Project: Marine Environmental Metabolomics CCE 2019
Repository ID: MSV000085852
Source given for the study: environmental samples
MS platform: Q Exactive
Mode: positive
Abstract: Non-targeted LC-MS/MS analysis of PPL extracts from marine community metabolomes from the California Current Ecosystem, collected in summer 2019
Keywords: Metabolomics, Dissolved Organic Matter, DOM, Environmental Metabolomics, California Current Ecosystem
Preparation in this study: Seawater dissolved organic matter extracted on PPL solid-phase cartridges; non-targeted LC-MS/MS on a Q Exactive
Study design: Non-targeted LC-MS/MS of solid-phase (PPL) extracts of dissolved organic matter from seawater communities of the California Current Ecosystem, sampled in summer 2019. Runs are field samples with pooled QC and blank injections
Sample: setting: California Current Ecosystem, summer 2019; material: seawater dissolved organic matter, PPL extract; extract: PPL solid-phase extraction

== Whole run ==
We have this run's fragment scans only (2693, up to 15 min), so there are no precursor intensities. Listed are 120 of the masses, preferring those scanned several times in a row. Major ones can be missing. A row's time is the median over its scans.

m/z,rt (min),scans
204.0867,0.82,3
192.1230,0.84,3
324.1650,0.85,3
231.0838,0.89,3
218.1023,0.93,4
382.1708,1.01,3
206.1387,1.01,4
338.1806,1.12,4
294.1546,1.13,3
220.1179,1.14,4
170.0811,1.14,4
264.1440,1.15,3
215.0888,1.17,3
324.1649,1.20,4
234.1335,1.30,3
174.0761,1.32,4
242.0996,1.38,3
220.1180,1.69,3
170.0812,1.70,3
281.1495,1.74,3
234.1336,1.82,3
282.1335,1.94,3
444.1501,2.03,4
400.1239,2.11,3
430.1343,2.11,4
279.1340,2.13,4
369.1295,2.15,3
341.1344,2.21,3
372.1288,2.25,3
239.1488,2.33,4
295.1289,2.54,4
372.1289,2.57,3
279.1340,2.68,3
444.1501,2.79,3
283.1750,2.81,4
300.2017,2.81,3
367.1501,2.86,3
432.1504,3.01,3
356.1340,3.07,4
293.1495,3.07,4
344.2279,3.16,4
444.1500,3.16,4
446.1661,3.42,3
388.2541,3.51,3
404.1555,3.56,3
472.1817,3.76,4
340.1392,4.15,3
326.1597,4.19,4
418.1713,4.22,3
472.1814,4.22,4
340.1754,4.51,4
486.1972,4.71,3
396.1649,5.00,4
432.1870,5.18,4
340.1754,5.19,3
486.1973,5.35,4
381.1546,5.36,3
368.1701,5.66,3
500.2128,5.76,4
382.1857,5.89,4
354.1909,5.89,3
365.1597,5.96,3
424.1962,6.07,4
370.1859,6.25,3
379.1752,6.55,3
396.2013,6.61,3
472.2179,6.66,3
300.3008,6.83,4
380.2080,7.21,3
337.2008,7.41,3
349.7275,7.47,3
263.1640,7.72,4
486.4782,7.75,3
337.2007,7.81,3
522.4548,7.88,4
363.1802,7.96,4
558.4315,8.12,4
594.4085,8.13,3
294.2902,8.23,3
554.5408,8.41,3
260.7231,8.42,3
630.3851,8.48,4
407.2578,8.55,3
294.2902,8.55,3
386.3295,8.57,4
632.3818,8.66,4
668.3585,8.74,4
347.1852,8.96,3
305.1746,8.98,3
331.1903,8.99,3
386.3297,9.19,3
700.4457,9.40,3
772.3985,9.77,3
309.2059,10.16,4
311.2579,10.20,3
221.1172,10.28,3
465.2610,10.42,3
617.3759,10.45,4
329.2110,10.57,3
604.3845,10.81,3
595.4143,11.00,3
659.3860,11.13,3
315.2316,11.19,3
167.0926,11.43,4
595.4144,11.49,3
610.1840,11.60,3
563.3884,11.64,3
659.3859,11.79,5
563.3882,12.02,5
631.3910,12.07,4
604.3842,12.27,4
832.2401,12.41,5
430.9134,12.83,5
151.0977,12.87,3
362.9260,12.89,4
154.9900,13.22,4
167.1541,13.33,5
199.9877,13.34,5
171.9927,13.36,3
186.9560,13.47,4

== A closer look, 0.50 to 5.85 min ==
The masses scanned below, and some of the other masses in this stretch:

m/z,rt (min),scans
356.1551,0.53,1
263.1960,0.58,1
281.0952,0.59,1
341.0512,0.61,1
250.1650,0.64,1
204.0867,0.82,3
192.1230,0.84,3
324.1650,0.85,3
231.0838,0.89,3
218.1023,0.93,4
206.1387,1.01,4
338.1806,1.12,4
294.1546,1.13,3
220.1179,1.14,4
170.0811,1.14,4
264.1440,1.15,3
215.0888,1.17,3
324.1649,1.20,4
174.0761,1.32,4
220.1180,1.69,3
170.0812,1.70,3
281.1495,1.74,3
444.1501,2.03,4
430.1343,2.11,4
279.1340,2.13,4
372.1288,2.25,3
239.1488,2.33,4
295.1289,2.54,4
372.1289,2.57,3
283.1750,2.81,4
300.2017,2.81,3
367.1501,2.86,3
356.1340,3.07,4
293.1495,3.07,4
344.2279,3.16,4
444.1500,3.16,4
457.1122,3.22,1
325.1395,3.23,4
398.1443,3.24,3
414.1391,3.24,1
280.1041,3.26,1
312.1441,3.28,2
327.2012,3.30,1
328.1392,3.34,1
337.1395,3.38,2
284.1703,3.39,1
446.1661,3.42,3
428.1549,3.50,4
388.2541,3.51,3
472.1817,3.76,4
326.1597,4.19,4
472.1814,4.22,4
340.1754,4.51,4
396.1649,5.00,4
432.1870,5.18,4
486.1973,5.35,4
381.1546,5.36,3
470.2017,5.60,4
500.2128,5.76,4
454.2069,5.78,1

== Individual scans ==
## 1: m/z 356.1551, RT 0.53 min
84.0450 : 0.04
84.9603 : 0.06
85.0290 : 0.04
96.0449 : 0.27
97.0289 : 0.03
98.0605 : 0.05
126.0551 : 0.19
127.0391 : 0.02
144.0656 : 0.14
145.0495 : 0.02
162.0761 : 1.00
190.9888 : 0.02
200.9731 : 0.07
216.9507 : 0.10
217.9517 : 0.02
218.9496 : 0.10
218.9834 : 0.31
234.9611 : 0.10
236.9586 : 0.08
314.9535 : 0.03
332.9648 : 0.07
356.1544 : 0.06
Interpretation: [M+H]+ of C13H25NO10; a weak lead is COC1C(O)C(O)C(O)C(OC2OC(CO)C(O)C(O)C2N)C1O or something close to it. (p = 0.50). Likely class: Organooxygen compounds.
Peaks: m/z 96.0449 C5H6NO+ | m/z 98.0605 C5H8NO+ | m/z 126.0551 C6H8NO2+ | m/z 144.0656 C6H10NO3+ | m/z 162.0761 C6H12NO4+ | m/z 356.1544 precursor

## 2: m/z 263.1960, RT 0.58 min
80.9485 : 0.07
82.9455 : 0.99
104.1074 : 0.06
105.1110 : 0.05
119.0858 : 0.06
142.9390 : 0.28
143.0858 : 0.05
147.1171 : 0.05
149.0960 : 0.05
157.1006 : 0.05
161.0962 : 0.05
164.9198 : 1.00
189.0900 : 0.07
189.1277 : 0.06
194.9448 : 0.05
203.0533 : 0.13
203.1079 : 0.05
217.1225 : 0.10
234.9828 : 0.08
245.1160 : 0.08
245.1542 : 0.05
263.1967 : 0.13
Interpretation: Small ions: 104.1074 C5H14NO+.

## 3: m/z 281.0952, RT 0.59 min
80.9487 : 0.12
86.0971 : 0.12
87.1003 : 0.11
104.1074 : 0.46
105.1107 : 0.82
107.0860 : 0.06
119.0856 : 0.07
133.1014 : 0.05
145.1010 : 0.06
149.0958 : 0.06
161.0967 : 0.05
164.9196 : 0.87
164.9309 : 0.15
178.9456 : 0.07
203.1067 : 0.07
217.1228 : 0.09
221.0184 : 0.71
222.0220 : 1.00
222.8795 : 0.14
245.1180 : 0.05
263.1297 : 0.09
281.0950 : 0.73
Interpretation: The ion is C8H20NNaO6P+. The selected precursor is its M+1 isotope peak.

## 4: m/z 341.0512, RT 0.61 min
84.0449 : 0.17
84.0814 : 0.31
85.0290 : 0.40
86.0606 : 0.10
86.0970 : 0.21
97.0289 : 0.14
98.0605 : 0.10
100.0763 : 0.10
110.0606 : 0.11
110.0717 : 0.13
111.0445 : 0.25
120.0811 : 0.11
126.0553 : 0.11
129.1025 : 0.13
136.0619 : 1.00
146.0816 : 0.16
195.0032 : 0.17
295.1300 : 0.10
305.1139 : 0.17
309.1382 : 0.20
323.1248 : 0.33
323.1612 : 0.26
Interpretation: Small ions: 136.0619 C5H6N5+, 129.1025 C6H13N2O+, 126.0553 C6H8NO2+, 120.0811 C8H10N+, 111.0445 C6H7O2+, 110.0717 C5H8N3+, 110.0606 C6H8NO+, 100.0763 C5H10NO+, 98.0605 C5H8NO+, 97.0289 C5H5O2+, 86.0970 C5H12N+, 86.0606 C4H8NO+, 85.0290 C4H5O2+, 84.0814 C5H10N+, 84.0449 C4H6NO+.

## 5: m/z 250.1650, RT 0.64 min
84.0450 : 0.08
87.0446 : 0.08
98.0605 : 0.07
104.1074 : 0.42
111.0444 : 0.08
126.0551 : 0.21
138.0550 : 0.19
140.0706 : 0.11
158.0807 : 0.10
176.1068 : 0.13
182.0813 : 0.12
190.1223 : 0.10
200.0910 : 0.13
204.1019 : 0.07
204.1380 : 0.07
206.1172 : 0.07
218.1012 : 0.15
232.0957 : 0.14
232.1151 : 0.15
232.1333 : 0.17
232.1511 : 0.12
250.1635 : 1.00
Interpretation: Ion formula probably C11H24NO5+. This spectrum alone may not be enough to confirm it.

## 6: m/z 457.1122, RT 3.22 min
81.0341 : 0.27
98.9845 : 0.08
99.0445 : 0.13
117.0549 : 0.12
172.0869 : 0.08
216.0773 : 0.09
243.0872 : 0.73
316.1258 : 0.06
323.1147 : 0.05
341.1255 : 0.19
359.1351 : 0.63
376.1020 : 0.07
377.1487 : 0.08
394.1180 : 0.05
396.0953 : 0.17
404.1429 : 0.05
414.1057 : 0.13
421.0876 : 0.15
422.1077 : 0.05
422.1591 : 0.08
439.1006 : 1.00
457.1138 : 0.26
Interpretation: [M+H]+ of C17H21N4O9P, probably flavin mononucleotide, Cc1cc2nc3c(O)nc(=O)nc-3n(CC(O)C(O)C(O)COP(=O)(O)O)c2cc1C. (p = 0.86). Likely class: Pteridines and derivatives.
Peaks: m/z 81.0341 C5H5O+ | m/z 98.9845 H4O4P+ | m/z 99.0445 C5H7O2+ | m/z 117.0549 C5H9O3+ | m/z 172.0869 C10H10N3+ | m/z 216.0773 C11H10N3O2+ | m/z 243.0872 C11H15O6+ | m/z 359.1351 C17H19N4O5+ (loss of H3PO4) | m/z 396.0953 C16H19N3O7P+ (loss of CH3NO2) | m/z 414.1057 C16H21N3O8P+ (loss of HNCO) | m/z 457.1138 precursor
Candidates for C17H21N4O9P [M+H]+, with the chance of each: flavin mononucleotide, Cc1cc2nc3c(O)nc(=O)nc-3n(CC(O)C(O)C(O)COP(=O)(O)O)c2cc1C (0.86) | Cc1cc2nc3c(=O)[nH]c(=O)nc-3n(CC(O)C(OP(=O)(O)O)C(O)CO)c2cc1C (0.03) | none of these (0.11)

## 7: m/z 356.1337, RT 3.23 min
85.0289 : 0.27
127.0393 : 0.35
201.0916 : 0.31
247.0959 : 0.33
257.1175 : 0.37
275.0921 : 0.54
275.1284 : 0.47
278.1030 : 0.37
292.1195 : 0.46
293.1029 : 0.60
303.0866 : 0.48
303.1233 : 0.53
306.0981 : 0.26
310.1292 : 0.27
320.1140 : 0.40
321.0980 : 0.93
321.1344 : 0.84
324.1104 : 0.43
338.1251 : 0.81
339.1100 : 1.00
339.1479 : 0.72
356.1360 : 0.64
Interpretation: The ion is C16H22NO8+. (p = 0.94).
Peaks: m/z 85.0289 C4H5O2+ | m/z 127.0393 C6H7O3+ | m/z 201.0916 C13H13O2+ | m/z 275.0921 C15H15O5+ | m/z 278.1030 C14H16NO5+ (loss of C2H6O3) | m/z 292.1195 C15H18NO5+ (loss of CH2O2 + H2O) | m/z 293.1029 C15H17O6+ (loss of CH5NO2) | m/z 303.0866 C16H15O6+ (loss of 2 H2O + NH3) | m/z 306.0981 C15H16NO6+ | m/z 310.1292 C15H20NO6+ (loss of CH2O2) | m/z 320.1140 C16H18NO6+ (loss of 2 H2O) | m/z 321.0980 C16H17O7+ (loss of H2O + NH3) | m/z 338.1251 C16H20NO7+ (loss of H2O) | m/z 356.1360 precursor

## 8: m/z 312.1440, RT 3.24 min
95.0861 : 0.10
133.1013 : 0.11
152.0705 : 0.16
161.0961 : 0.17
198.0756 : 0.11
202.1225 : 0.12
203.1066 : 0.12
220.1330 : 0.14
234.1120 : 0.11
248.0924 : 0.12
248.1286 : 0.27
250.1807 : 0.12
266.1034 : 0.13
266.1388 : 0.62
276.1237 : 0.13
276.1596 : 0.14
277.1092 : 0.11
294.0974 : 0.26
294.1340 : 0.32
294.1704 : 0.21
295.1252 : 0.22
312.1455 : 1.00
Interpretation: Ion C15H22NO6+, likely [M+H]+ of C15H21NO6; structure open. (p = 0.97).
Peaks: m/z 95.0861 C7H11+ | m/z 133.1013 C10H13+ | m/z 152.0705 C8H10NO2+ | m/z 161.0961 C11H13O+ | m/z 202.1225 C13H16NO+ | m/z 203.1066 C13H15O2+ | m/z 220.1330 C13H18NO2+ (loss of C2H4O4) | m/z 248.0924 C13H14NO4+ | m/z 248.1286 C14H18NO3+ (loss of CH2O2 + H2O) | m/z 266.1034 C13H16NO5+ (loss of C2H6O) | m/z 266.1388 C14H20NO4+ (loss of CH2O2) | m/z 276.1237 C15H18NO4+ (loss of 2 H2O) | m/z 294.1340 C15H20NO5+ (loss of H2O) | m/z 312.1455 precursor
Candidates for C15H21NO6 [M+H]+, with the chance of each: Domoic acid, CC(=CC=CC(C)C(=O)O)C1CNC(C(=O)O)C1CC(=O)O (0.11) | none of these (0.89)

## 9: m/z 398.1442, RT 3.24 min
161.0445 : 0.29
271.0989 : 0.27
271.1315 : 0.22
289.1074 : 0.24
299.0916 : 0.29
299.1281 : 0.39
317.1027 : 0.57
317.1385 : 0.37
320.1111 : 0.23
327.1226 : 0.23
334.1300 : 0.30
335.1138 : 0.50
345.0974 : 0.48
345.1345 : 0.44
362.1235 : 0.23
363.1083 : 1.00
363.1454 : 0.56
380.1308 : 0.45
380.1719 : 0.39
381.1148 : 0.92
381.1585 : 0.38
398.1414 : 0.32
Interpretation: The ion is C18H24NO9+. (p = 0.95).
Peaks: m/z 161.0445 C6H9O5+ | m/z 289.1074 C16H17O5+ | m/z 299.0916 C17H15O5+ | m/z 317.1027 C17H17O6+ | m/z 320.1111 C13H20O9+• | m/z 334.1300 C17H20NO6+ (loss of CH2O2 + H2O) | m/z 335.1138 C17H19O7+ (loss of CH5NO2) | m/z 345.0974 C18H17O7+ (loss of 2 H2O + NH3) | m/z 362.1235 C18H20NO7+ (loss of 2 H2O) | m/z 363.1083 C18H19O8+ (loss of H2O + NH3) | m/z 398.1414 precursor

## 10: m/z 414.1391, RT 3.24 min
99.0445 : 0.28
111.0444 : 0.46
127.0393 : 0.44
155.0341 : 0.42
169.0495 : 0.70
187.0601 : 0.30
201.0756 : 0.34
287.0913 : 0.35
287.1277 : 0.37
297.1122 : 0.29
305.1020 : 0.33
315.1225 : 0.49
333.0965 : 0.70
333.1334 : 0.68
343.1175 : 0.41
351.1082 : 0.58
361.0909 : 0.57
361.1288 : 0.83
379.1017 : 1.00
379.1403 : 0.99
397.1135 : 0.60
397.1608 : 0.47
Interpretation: Ion C18H24NO10+, likely [M+NH4]+ of C18H20O10; structure open. (p = 0.86).
Peaks: m/z 99.0445 C5H7O2+ | m/z 111.0444 C6H7O2+ | m/z 127.0393 C6H7O3+ | m/z 155.0341 C7H7O4+ | m/z 169.0495 C8H9O4+ | m/z 187.0601 C8H11O5+ | m/z 201.0756 C9H13O5+ | m/z 287.0913 C16H15O5+ | m/z 287.1277 C17H19O4+ | m/z 305.1020 C16H17O6+ | m/z 351.1082 C17H19O8+ (loss of CH5NO2) | m/z 397.1135 C18H21O10+ (loss of NH3)

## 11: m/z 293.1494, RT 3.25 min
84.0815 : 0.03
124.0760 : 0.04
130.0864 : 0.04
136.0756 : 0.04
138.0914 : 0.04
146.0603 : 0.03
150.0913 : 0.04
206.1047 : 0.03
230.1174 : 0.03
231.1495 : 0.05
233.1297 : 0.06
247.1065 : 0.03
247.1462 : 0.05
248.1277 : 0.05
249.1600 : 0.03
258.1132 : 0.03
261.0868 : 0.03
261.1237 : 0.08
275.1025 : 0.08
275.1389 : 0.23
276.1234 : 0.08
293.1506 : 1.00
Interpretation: The ion is C15H21N2O4+. (p = 0.99).
Peaks: m/z 84.0815 C5H10N+ | m/z 124.0760 C7H10NO+ | m/z 130.0864 C6H12NO2+ | m/z 136.0756 C8H10NO+ | m/z 138.0914 C8H12NO+ | m/z 146.0603 C9H8NO+ | m/z 150.0913 C9H12NO+ | m/z 206.1047 C11H14N2O2+• | m/z 230.1174 C14H16NO2+ (loss of CH5NO2) | m/z 231.1495 C14H19N2O+ (loss of CH2O3) | m/z 233.1297 C13H17N2O2+ (loss of C2H4O2) | m/z 249.1600 C14H21N2O2+ (loss of CO2) | m/z 258.1132 C15H16NO3+ (loss of H2O + NH3) | m/z 261.1237 C14H17N2O3+ (loss of CH4O) | m/z 275.1389 C15H19N2O3+ (loss of H2O) | m/z 276.1234 C15H18NO4+ (loss of NH3) | m/z 293.1506 precursor

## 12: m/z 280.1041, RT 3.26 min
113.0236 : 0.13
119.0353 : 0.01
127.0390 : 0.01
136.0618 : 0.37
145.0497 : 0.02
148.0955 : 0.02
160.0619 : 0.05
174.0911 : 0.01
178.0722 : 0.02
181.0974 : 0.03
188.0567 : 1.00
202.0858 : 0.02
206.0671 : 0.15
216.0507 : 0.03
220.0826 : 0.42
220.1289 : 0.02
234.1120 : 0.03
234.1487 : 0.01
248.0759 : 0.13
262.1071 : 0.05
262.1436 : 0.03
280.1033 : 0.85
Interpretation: Ion C11H14N5O4+, likely [M+H]+ of C11H13N5O4; structure open. (p = 0.97). Likely class: Carboxylic acids and derivatives.
Peaks: m/z 113.0236 C5H5O3+ | m/z 188.0567 C8H6N5O+ (loss of C3H8O3) | m/z 206.0671 C8H8N5O2+ (loss of C3H6O2) | m/z 280.1033 precursor
Candidates for C11H13N5O4 [M+H]+, with the chance of each: COC(=O)CC(Nc1ncnc2nc[nH]c12)C(=O)OC (in silico) (0.17) | none of these (0.83)

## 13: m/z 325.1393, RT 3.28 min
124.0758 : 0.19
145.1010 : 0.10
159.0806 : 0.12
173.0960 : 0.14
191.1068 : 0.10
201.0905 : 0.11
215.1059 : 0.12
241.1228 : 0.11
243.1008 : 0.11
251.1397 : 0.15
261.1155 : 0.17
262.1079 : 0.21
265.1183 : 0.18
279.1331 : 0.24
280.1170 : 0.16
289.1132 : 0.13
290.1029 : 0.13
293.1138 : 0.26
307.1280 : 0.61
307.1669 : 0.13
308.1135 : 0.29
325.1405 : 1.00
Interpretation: The ion is C15H21N2O6+. (p = 0.99).
Peaks: m/z 124.0758 C7H10NO+ | m/z 145.1010 C11H13+ | m/z 159.0806 C11H11O+ | m/z 173.0960 C12H13O+ | m/z 191.1068 C12H15O2+ | m/z 251.1397 C13H19N2O3+ (loss of C2H2O3) | m/z 262.1079 C14H16NO4+ (loss of CH5NO2) | m/z 265.1183 C13H17N2O4+ (loss of C2H4O2) | m/z 290.1029 C15H16NO5+ (loss of H2O + NH3) | m/z 293.1138 C14H17N2O5+ (loss of CH4O) | m/z 308.1135 C15H18NO6+ (loss of NH3) | m/z 325.1405 precursor

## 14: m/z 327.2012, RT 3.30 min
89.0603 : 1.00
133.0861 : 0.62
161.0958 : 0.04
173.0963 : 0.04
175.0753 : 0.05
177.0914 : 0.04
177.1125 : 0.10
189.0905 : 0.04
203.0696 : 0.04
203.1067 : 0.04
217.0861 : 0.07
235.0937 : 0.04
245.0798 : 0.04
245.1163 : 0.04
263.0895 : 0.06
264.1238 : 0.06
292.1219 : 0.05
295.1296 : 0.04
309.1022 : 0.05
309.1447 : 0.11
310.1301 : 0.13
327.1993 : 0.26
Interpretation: [M+H]+ of C14H30O8; a weak lead is heptaethylene glycol, OCCOCCOCCOCCOCCOCCOCCO or something close to it. (p = 0.69).
Peaks: m/z 89.0603 C4H9O2+ | m/z 133.0861 C6H13O3+ | m/z 161.0958 C11H13O+ | m/z 173.0963 C12H13O+ | m/z 175.0753 C11H11O2+ | m/z 177.0914 C11H13O2+ | m/z 177.1125 C8H17O4+ | m/z 327.1993 precursor
Candidates for C14H30O8 [M+H]+, with the chance of each: heptaethylene glycol, OCCOCCOCCOCCOCCOCCOCCO (0.14) | none of these (0.86)

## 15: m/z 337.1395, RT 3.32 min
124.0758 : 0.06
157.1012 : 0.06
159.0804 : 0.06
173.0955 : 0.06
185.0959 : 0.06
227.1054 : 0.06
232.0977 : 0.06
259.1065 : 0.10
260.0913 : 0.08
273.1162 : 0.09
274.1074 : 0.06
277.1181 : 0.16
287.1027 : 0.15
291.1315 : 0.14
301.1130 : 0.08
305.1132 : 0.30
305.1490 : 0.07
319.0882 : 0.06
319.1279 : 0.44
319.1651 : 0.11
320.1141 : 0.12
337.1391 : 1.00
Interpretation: The ion is C16H21N2O6+. (p = 0.95).
Peaks: m/z 124.0758 C7H10NO+ | m/z 157.1012 C12H13+ | m/z 159.0804 C11H11O+ | m/z 185.0959 C13H13O+ | m/z 232.0977 C13H14NO3+ | m/z 259.1065 C11H17NO6+• | m/z 274.1074 C15H16NO4+ (loss of CH5NO2) | m/z 277.1181 C14H17N2O4+ (loss of C2H4O2) | m/z 287.1027 C15H15N2O4+ | m/z 305.1132 C15H17N2O5+ (loss of CH4O) | m/z 320.1141 C16H18NO6+ (loss of NH3) | m/z 337.1391 precursor

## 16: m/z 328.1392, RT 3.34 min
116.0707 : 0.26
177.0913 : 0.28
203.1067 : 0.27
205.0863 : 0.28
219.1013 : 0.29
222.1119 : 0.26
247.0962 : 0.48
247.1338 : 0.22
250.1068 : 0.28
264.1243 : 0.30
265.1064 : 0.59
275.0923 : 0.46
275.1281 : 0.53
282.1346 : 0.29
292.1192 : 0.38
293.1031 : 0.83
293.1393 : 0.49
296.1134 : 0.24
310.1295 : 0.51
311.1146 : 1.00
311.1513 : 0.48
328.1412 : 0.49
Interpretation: The ion is C15H22NO7+. (p = 1.00).
Peaks: m/z 177.0913 C11H13O2+ | m/z 203.1067 C13H15O2+ | m/z 205.0863 C12H13O3+ | m/z 219.1013 C13H15O3+ | m/z 264.1243 C14H18NO4+ (loss of CH2O2 + H2O) | m/z 275.0923 C15H15O5+ (loss of 2 H2O + NH3) | m/z 282.1346 C14H20NO5+ (loss of CH2O2) | m/z 292.1192 C15H18NO5+ (loss of 2 H2O) | m/z 293.1031 C15H17O6+ (loss of H2O + NH3) | m/z 296.1134 C14H18NO6+ (loss of CH4O) | m/z 310.1295 C15H20NO6+ (loss of H2O) | m/z 311.1146 C15H19O7+ (loss of NH3) | m/z 328.1412 precursor

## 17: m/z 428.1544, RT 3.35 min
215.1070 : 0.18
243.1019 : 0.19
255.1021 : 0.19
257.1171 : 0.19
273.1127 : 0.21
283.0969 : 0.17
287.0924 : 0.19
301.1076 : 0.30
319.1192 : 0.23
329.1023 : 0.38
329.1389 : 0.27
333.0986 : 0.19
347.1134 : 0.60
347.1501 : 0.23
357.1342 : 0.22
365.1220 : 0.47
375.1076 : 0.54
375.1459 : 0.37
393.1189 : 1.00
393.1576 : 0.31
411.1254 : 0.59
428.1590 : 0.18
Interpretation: Ion C19H26NO10+, likely [M+NH4]+ of C19H22O10; structure open. (p = 0.88).
Peaks: m/z 215.1070 C14H15O2+ | m/z 243.1019 C15H15O3+ | m/z 255.1021 C16H15O3+ | m/z 257.1171 C16H17O3+ | m/z 273.1127 C16H17O4+ | m/z 283.0969 C17H15O4+ | m/z 287.0924 C16H15O5+ | m/z 301.1076 C17H17O5+ | m/z 319.1192 C17H19O6+ | m/z 329.1023 C18H17O6+ | m/z 333.0986 C17H17O7+ | m/z 347.1134 C18H19O7+ | m/z 375.1076 C19H19O8+ (loss of 2 H2O + NH3) | m/z 393.1189 C19H21O9+ (loss of H2O + NH3) | m/z 428.1590 precursor

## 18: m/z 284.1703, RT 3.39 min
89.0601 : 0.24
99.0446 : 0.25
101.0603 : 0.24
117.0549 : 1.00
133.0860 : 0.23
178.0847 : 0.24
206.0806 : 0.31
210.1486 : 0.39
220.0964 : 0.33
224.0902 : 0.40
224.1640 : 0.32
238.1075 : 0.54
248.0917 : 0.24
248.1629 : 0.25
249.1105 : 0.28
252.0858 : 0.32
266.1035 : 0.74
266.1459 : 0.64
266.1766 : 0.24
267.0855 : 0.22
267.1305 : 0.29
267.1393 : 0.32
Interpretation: Ion C11H26NO7+, likely [M+NH4]+ of C11H22O7; structure open.

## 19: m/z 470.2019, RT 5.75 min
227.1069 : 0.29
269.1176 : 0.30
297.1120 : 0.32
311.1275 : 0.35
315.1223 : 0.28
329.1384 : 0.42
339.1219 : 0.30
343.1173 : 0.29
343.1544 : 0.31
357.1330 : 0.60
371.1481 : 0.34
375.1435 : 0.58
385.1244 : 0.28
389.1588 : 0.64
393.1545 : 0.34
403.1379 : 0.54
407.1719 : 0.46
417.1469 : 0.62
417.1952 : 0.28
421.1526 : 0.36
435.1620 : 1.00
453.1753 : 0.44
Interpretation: Ion C22H32NO10+, likely [M+NH4]+ of C22H28O10; structure open. (p = 0.98).
Peaks: m/z 227.1069 C15H15O2+ | m/z 311.1275 C19H19O4+ | m/z 329.1384 C19H21O5+ | m/z 343.1173 C19H19O6+ | m/z 343.1544 C20H23O5+ | m/z 357.1330 C20H21O6+ | m/z 375.1435 C20H23O7+ | m/z 393.1545 C20H25O8+ (loss of C2H7NO2) | m/z 407.1719 C21H27O8+ (loss of CH5NO2) | m/z 453.1753 C22H29O10+ (loss of NH3)

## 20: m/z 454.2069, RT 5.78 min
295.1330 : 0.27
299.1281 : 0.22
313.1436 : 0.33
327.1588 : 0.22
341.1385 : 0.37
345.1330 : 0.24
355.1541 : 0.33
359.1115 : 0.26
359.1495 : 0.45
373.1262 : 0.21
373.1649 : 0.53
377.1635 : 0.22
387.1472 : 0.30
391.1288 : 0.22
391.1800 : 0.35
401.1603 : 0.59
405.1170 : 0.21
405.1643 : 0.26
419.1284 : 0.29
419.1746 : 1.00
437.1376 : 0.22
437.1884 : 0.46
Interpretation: Ion C22H32NO9+, likely [M+NH4]+ of C22H28O9; structure open.

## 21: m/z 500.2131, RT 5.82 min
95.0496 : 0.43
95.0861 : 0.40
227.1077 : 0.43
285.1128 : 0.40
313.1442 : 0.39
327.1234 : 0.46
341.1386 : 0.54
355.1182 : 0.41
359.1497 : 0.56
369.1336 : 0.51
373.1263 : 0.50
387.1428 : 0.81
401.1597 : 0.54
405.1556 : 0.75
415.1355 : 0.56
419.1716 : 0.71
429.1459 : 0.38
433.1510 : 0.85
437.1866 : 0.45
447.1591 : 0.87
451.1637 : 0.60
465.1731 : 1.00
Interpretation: Ion C23H34NO11+, likely [M+NH4]+ of C23H30O11; structure open. (p = 0.95).
Peaks: m/z 95.0496 C6H7O+ | m/z 95.0861 C7H11+ | m/z 227.1077 C15H15O2+ | m/z 341.1386 C20H21O5+ | m/z 355.1182 C20H19O6+ | m/z 359.1497 C20H23O6+ | m/z 369.1336 C21H21O6+ | m/z 401.1597 C22H25O7+ | m/z 405.1556 C21H25O8+ | m/z 419.1716 C22H27O8+ | m/z 433.1510 C22H25O9+

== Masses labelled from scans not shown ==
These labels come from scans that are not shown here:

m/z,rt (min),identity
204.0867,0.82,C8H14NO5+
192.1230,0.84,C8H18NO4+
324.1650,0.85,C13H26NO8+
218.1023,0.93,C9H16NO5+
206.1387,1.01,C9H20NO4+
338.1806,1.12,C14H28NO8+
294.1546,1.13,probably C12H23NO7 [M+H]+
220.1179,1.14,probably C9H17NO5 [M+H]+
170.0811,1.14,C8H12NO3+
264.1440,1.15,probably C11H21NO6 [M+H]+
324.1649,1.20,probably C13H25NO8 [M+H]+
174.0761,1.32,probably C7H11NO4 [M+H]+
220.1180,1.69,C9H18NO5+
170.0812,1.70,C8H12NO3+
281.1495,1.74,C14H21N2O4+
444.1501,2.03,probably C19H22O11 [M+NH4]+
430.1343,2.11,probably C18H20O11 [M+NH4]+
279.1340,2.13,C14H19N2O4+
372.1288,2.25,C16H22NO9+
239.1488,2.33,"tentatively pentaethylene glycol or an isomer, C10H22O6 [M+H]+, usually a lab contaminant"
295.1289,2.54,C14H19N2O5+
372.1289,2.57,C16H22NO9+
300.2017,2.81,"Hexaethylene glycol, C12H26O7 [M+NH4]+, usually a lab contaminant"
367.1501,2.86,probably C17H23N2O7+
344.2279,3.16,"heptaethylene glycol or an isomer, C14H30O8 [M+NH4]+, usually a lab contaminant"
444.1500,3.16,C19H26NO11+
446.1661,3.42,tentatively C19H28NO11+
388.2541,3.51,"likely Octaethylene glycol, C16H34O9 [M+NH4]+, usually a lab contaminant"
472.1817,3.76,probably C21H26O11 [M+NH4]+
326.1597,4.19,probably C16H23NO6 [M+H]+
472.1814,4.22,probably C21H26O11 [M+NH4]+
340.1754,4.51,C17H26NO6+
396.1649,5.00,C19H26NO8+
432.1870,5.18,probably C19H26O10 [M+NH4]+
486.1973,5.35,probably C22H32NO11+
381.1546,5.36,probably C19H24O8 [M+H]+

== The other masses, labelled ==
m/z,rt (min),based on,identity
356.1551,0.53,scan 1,"tentatively COC1C(O)C(O)C(O)C(OC2OC(CO)C(O)C(O)C2N)C1O or an isomer, C13H25NO10 [M+H]+"
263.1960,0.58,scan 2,unknown
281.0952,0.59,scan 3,perhaps an isotope peak of C8H20NNaO6P+
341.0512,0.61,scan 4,unknown
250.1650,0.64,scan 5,tentatively C11H24NO5+
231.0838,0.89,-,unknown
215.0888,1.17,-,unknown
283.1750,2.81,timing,"probably [M+H]+ of the molecule that gives 300.2017 (Hexaethylene glycol), usually a lab contaminant"
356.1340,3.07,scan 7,C16H22NO8+
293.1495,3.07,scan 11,C15H21N2O4+
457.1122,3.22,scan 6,"likely flavin mononucleotide, C17H21N4O9P [M+H]+"
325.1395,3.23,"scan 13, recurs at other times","C15H21N2O6+ (perhaps background, or a peak's tail)"
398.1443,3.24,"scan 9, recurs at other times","C18H24NO9+ (perhaps background, or a peak's tail)"
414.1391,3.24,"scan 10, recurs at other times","probably C18H20O10 [M+NH4]+ (perhaps background, or a peak's tail)"
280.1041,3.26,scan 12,probably C11H13N5O4 [M+H]+
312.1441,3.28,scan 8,probably C15H21NO6 [M+H]+
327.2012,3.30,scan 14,"tentatively heptaethylene glycol or an isomer, C14H30O8 [M+H]+, usually a lab contaminant"
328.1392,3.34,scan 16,C15H22NO7+
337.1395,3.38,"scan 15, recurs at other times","C16H21N2O6+ (perhaps background, or a peak's tail)"
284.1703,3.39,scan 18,probably C11H22O7 [M+NH4]+
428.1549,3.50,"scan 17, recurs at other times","probably C19H22O10 [M+NH4]+ (perhaps background, or a peak's tail)"
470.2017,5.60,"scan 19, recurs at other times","probably C22H28O10 [M+NH4]+ (perhaps background, or a peak's tail)"
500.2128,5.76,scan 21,probably C23H30O11 [M+NH4]+
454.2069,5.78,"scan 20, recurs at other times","probably C22H28O9 [M+NH4]+ (perhaps background, or a peak's tail)"

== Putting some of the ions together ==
- At 2.81 min, 2 masses probably come from one molecule, Hexaethylene glycol (C12H26O7), usually a lab contaminant: 300.2017 [M+NH4]+ and 283.1750 [M+H]+.